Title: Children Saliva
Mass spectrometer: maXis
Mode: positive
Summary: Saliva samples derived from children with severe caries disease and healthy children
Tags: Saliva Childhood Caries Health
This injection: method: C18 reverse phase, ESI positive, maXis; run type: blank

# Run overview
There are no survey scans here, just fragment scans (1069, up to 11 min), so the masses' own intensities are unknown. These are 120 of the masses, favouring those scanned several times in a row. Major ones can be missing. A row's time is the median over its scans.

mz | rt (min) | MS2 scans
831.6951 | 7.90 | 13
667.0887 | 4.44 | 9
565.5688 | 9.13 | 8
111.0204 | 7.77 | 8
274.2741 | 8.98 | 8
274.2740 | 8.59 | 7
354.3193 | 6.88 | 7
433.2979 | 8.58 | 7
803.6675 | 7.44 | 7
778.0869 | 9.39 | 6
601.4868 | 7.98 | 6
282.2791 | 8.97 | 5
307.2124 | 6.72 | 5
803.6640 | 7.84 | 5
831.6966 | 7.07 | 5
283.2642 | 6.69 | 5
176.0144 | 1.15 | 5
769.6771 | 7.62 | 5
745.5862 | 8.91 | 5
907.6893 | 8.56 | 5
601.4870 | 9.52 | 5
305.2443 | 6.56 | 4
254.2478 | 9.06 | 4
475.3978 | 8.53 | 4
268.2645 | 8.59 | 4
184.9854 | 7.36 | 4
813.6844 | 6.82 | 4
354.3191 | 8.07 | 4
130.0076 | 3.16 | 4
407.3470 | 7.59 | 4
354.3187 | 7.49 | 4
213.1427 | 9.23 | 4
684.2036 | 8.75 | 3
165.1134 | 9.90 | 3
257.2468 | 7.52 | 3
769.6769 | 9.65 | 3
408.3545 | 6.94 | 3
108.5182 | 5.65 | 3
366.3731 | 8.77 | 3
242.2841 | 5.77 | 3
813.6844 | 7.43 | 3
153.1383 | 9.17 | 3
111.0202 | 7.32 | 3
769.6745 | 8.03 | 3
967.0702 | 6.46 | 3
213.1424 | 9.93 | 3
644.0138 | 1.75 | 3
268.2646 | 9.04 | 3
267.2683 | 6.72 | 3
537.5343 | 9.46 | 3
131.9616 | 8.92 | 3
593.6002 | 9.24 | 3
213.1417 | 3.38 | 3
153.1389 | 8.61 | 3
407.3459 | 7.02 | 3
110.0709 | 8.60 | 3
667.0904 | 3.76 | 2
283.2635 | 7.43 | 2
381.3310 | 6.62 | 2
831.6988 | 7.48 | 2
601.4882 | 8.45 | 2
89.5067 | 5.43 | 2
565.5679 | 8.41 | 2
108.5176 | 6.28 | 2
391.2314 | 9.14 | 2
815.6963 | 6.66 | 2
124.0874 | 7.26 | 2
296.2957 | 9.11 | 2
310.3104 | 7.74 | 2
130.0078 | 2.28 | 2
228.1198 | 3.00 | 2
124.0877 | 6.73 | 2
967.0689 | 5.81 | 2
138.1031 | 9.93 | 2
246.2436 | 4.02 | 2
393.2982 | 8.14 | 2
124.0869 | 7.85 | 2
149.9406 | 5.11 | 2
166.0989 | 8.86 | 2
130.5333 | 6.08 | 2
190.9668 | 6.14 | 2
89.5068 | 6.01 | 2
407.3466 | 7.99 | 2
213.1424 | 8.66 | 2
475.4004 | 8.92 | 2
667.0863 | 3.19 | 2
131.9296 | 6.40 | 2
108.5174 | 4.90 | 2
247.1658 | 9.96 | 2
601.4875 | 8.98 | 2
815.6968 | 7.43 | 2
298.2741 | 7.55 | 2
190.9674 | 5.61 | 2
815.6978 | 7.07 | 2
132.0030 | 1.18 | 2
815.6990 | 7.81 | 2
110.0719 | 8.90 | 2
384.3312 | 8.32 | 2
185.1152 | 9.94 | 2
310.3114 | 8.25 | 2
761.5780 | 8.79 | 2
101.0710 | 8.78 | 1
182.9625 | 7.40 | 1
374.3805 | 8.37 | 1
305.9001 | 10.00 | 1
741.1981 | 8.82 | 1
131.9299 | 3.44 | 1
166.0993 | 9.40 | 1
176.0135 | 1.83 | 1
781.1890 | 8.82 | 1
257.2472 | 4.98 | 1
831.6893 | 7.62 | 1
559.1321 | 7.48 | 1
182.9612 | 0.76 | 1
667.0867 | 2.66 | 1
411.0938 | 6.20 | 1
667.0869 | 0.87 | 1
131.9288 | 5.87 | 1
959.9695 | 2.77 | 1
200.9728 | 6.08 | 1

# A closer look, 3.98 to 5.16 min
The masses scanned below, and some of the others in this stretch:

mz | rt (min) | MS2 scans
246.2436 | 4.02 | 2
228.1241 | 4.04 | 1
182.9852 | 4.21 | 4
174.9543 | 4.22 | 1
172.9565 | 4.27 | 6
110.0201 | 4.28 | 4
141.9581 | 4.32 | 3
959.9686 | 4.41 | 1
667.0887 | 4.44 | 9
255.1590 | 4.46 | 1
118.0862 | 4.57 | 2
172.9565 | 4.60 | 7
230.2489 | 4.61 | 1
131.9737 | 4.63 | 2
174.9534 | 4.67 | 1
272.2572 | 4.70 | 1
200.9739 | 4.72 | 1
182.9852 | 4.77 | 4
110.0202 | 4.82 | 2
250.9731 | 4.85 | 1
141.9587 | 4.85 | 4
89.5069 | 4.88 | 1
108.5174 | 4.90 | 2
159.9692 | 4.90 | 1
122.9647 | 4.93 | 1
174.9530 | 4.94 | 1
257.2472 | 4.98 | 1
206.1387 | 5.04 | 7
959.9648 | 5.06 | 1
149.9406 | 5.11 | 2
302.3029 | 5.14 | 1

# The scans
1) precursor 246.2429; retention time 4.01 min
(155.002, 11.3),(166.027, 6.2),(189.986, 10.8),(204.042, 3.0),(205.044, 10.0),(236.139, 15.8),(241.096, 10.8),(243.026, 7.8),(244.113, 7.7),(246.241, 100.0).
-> Tentative composition C14H32NO2+.

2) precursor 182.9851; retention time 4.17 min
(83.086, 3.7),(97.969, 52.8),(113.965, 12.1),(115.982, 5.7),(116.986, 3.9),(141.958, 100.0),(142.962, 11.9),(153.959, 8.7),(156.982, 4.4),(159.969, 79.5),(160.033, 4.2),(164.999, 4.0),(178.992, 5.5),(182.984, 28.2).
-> Likely inorganic or metal-containing ion.

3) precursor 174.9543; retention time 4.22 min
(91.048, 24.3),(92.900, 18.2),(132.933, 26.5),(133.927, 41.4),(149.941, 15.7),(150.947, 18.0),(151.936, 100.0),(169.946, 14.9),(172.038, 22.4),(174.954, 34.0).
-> Likely inorganic or metal-containing ion.

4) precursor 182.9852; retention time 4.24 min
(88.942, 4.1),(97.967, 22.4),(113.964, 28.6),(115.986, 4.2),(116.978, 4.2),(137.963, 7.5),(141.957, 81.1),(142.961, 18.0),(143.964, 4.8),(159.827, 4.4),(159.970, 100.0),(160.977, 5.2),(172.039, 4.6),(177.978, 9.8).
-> Likely inorganic or metal-containing ion.

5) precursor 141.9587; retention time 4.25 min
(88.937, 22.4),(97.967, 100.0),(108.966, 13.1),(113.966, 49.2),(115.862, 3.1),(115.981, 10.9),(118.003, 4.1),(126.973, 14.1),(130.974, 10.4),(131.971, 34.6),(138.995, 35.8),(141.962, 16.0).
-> Likely inorganic or metal-containing ion.

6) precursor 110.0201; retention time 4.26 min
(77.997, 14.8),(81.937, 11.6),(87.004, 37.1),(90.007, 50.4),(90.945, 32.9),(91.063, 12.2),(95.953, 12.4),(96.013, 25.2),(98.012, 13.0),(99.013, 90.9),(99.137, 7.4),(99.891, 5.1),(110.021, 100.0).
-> Likely inorganic or metal-containing ion. This scan alone may not settle the call.

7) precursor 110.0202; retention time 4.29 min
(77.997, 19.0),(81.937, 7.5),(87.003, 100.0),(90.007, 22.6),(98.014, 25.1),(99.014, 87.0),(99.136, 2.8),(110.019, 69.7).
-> Likely inorganic or metal-containing ion. This scan alone may not settle the call.

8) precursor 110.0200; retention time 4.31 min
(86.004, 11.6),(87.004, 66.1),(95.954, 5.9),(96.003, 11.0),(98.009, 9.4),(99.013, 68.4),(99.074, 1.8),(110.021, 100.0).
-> Likely inorganic or metal-containing ion. This scan alone may not settle the call.

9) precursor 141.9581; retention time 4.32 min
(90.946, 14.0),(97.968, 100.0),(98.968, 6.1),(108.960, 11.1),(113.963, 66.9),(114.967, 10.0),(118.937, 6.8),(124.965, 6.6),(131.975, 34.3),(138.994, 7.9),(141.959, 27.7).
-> Likely inorganic or metal-containing ion.

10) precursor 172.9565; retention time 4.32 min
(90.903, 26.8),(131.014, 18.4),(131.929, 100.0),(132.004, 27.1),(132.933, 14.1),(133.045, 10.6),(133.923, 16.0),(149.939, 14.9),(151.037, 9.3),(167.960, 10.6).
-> Likely inorganic or metal-containing ion.

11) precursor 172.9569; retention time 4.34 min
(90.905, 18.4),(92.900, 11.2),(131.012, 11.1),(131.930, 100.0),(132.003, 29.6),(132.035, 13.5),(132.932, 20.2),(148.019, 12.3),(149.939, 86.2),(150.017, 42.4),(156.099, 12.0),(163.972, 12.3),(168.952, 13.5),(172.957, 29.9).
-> Likely inorganic or metal-containing ion.

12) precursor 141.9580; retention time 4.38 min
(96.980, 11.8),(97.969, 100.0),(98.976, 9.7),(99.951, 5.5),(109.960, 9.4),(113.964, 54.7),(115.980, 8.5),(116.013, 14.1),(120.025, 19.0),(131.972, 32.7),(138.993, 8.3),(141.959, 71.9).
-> Likely inorganic or metal-containing ion.

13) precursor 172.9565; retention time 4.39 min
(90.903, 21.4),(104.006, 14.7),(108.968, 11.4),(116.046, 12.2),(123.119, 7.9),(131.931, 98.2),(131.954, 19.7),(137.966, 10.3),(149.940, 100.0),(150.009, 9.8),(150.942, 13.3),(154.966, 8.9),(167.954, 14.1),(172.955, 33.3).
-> Likely inorganic or metal-containing ion.

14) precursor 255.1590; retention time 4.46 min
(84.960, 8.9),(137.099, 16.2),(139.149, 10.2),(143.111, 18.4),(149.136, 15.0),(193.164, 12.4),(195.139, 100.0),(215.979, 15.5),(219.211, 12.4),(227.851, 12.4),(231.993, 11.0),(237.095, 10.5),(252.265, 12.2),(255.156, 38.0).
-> Ion formula C14H23O4+; adduct and structure open. This scan alone may not settle the call.

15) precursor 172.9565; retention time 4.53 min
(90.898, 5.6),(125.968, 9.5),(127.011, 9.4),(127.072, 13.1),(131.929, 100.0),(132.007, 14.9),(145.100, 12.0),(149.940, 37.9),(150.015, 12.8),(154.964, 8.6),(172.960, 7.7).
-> Likely inorganic or metal-containing ion.

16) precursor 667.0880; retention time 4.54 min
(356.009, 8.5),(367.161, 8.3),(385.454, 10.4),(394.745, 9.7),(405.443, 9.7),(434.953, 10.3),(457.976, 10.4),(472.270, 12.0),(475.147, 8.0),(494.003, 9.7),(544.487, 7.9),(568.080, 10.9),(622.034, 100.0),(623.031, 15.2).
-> Unassigned.

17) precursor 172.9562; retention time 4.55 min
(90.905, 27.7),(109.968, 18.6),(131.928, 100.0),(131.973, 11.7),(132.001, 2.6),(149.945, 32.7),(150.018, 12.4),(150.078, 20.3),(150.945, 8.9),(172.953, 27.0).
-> Likely inorganic or metal-containing ion.

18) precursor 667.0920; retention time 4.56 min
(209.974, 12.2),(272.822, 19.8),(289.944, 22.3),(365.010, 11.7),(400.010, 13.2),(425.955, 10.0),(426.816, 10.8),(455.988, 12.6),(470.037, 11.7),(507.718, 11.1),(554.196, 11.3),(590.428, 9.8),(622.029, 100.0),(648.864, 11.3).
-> No annotation.

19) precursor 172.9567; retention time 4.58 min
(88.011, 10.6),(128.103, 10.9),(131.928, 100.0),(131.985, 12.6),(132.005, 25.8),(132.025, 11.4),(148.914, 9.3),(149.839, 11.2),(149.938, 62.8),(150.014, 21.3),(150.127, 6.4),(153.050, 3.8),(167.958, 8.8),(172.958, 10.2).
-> Likely inorganic or metal-containing ion.

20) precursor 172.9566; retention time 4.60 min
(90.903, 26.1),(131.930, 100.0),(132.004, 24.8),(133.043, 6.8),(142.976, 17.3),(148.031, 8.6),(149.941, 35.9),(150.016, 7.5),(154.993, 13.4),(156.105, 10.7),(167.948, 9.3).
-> Likely inorganic or metal-containing ion.

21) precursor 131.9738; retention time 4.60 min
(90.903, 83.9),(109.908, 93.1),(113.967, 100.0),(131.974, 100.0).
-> Tentative composition CH5NNaOP2+. This scan alone may not settle the call.

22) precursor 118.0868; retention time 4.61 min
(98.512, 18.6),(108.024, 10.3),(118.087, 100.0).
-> Tentative composition C5H12NO2+. This scan alone may not settle the call.

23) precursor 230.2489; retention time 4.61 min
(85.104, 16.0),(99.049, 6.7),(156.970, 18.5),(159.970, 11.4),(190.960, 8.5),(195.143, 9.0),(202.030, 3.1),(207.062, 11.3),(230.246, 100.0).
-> Tentative composition C14H32NO+.

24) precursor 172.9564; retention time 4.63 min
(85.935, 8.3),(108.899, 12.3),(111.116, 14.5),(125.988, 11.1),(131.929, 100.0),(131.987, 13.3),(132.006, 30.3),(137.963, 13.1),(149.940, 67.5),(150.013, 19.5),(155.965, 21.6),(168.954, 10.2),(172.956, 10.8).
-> Likely inorganic or metal-containing ion.

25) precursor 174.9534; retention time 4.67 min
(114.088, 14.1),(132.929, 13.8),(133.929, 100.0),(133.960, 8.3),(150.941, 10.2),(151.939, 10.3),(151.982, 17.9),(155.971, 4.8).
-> Likely inorganic or metal-containing ion. This scan alone may not settle the call.

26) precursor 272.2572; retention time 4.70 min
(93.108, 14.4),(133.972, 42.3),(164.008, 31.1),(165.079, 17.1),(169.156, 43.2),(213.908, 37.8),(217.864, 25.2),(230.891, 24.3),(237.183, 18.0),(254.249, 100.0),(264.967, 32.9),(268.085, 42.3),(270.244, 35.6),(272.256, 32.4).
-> Tentative composition C16H34NO2+. This scan alone may not settle the call. Much of the strong signal is not assigned to this ion.

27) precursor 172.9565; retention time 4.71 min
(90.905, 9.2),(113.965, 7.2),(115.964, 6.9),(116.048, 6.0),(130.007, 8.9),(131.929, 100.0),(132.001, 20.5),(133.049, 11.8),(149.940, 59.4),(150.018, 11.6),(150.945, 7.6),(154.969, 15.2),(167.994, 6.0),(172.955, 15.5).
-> Likely inorganic or metal-containing ion.

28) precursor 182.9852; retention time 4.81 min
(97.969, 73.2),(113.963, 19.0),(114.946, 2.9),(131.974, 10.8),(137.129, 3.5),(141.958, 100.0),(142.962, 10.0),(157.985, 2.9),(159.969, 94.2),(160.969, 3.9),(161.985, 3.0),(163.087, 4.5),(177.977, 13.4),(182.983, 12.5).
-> Likely inorganic or metal-containing ion.

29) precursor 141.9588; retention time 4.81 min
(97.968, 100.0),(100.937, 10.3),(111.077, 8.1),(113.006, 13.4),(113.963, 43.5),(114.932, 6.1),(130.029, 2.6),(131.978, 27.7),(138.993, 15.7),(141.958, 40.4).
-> Likely inorganic or metal-containing ion.

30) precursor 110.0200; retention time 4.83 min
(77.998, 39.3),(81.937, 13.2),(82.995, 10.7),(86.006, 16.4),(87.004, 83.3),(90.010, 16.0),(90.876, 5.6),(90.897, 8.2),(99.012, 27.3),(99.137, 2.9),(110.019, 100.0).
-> Likely inorganic or metal-containing ion. This scan alone may not settle the call.

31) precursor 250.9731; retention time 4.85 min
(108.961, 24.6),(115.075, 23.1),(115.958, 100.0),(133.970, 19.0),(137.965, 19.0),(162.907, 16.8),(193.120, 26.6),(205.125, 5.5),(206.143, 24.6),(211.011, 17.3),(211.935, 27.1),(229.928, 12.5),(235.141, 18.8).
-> Likely inorganic or metal-containing ion. This scan alone may not settle the call.

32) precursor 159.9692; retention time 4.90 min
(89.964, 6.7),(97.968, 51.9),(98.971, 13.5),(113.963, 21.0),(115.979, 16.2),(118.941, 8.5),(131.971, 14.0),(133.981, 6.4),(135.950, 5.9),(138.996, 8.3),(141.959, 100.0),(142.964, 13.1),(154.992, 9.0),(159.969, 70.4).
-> Likely inorganic or metal-containing ion.

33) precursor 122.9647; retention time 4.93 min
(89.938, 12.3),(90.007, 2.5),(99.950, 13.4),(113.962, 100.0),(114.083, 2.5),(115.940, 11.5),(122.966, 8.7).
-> Likely inorganic or metal-containing ion.

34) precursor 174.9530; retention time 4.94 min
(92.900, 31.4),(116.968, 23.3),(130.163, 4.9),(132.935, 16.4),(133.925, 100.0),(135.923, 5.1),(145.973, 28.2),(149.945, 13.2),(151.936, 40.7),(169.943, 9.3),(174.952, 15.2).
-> Likely inorganic or metal-containing ion.

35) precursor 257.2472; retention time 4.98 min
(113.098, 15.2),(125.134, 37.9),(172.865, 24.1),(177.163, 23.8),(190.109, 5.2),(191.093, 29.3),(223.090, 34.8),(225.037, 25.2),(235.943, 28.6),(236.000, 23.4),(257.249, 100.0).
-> Tentative composition C16H33O2+. Much of the strong signal is not assigned to this ion.

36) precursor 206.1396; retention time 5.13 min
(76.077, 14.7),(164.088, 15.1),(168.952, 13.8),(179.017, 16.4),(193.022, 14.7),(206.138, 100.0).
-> Ion formula C9H20NO4+; adduct and structure open. This scan alone may not settle the call.

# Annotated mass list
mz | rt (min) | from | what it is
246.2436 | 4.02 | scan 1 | tentatively C14H32NO2+
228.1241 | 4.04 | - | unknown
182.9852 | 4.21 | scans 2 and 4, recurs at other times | probably an inorganic or metal-containing ion (perhaps background, or a peak's tail)
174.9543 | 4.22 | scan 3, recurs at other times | probably an inorganic or metal-containing ion (perhaps background, or a peak's tail)
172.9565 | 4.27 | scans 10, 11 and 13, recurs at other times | probably an inorganic or metal-containing ion (perhaps background, or a peak's tail)
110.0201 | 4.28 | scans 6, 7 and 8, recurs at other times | probably an inorganic or metal-containing ion (perhaps background, or a peak's tail)
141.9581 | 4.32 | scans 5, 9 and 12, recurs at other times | probably an inorganic or metal-containing ion (perhaps background, or a peak's tail)
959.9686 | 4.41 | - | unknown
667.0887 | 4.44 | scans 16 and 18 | unknown
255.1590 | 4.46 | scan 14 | probably C14H23O4+
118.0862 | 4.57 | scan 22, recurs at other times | tentatively C5H12NO2+ (perhaps background, or a peak's tail)
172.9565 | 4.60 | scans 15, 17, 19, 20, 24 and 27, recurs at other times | probably an inorganic or metal-containing ion (perhaps background, or a peak's tail)
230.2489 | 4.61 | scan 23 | tentatively C14H32NO+
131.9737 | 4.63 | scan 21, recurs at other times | tentatively CH5NNaOP2+ (perhaps background, or a peak's tail)
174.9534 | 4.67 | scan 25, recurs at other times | probably an inorganic or metal-containing ion (perhaps background, or a peak's tail)
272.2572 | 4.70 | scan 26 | tentatively C16H34NO2+ (the spectrum may be mixed)
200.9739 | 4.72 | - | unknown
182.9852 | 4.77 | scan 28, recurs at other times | probably an inorganic or metal-containing ion (perhaps background, or a peak's tail)
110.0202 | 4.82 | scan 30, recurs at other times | probably an inorganic or metal-containing ion (perhaps background, or a peak's tail)
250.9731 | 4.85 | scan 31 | probably an inorganic or metal-containing ion
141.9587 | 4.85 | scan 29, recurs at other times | probably an inorganic or metal-containing ion (perhaps background, or a peak's tail)
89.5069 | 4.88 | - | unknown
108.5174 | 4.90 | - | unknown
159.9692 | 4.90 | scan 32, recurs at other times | probably an inorganic or metal-containing ion (perhaps background, or a peak's tail)
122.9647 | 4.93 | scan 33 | probably an inorganic or metal-containing ion
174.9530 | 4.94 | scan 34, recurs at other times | probably an inorganic or metal-containing ion (perhaps background, or a peak's tail)
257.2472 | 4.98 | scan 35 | tentatively C16H33O2+ (the spectrum may be mixed)
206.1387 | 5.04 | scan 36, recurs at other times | probably C9H20NO4+ (perhaps background, or a peak's tail)
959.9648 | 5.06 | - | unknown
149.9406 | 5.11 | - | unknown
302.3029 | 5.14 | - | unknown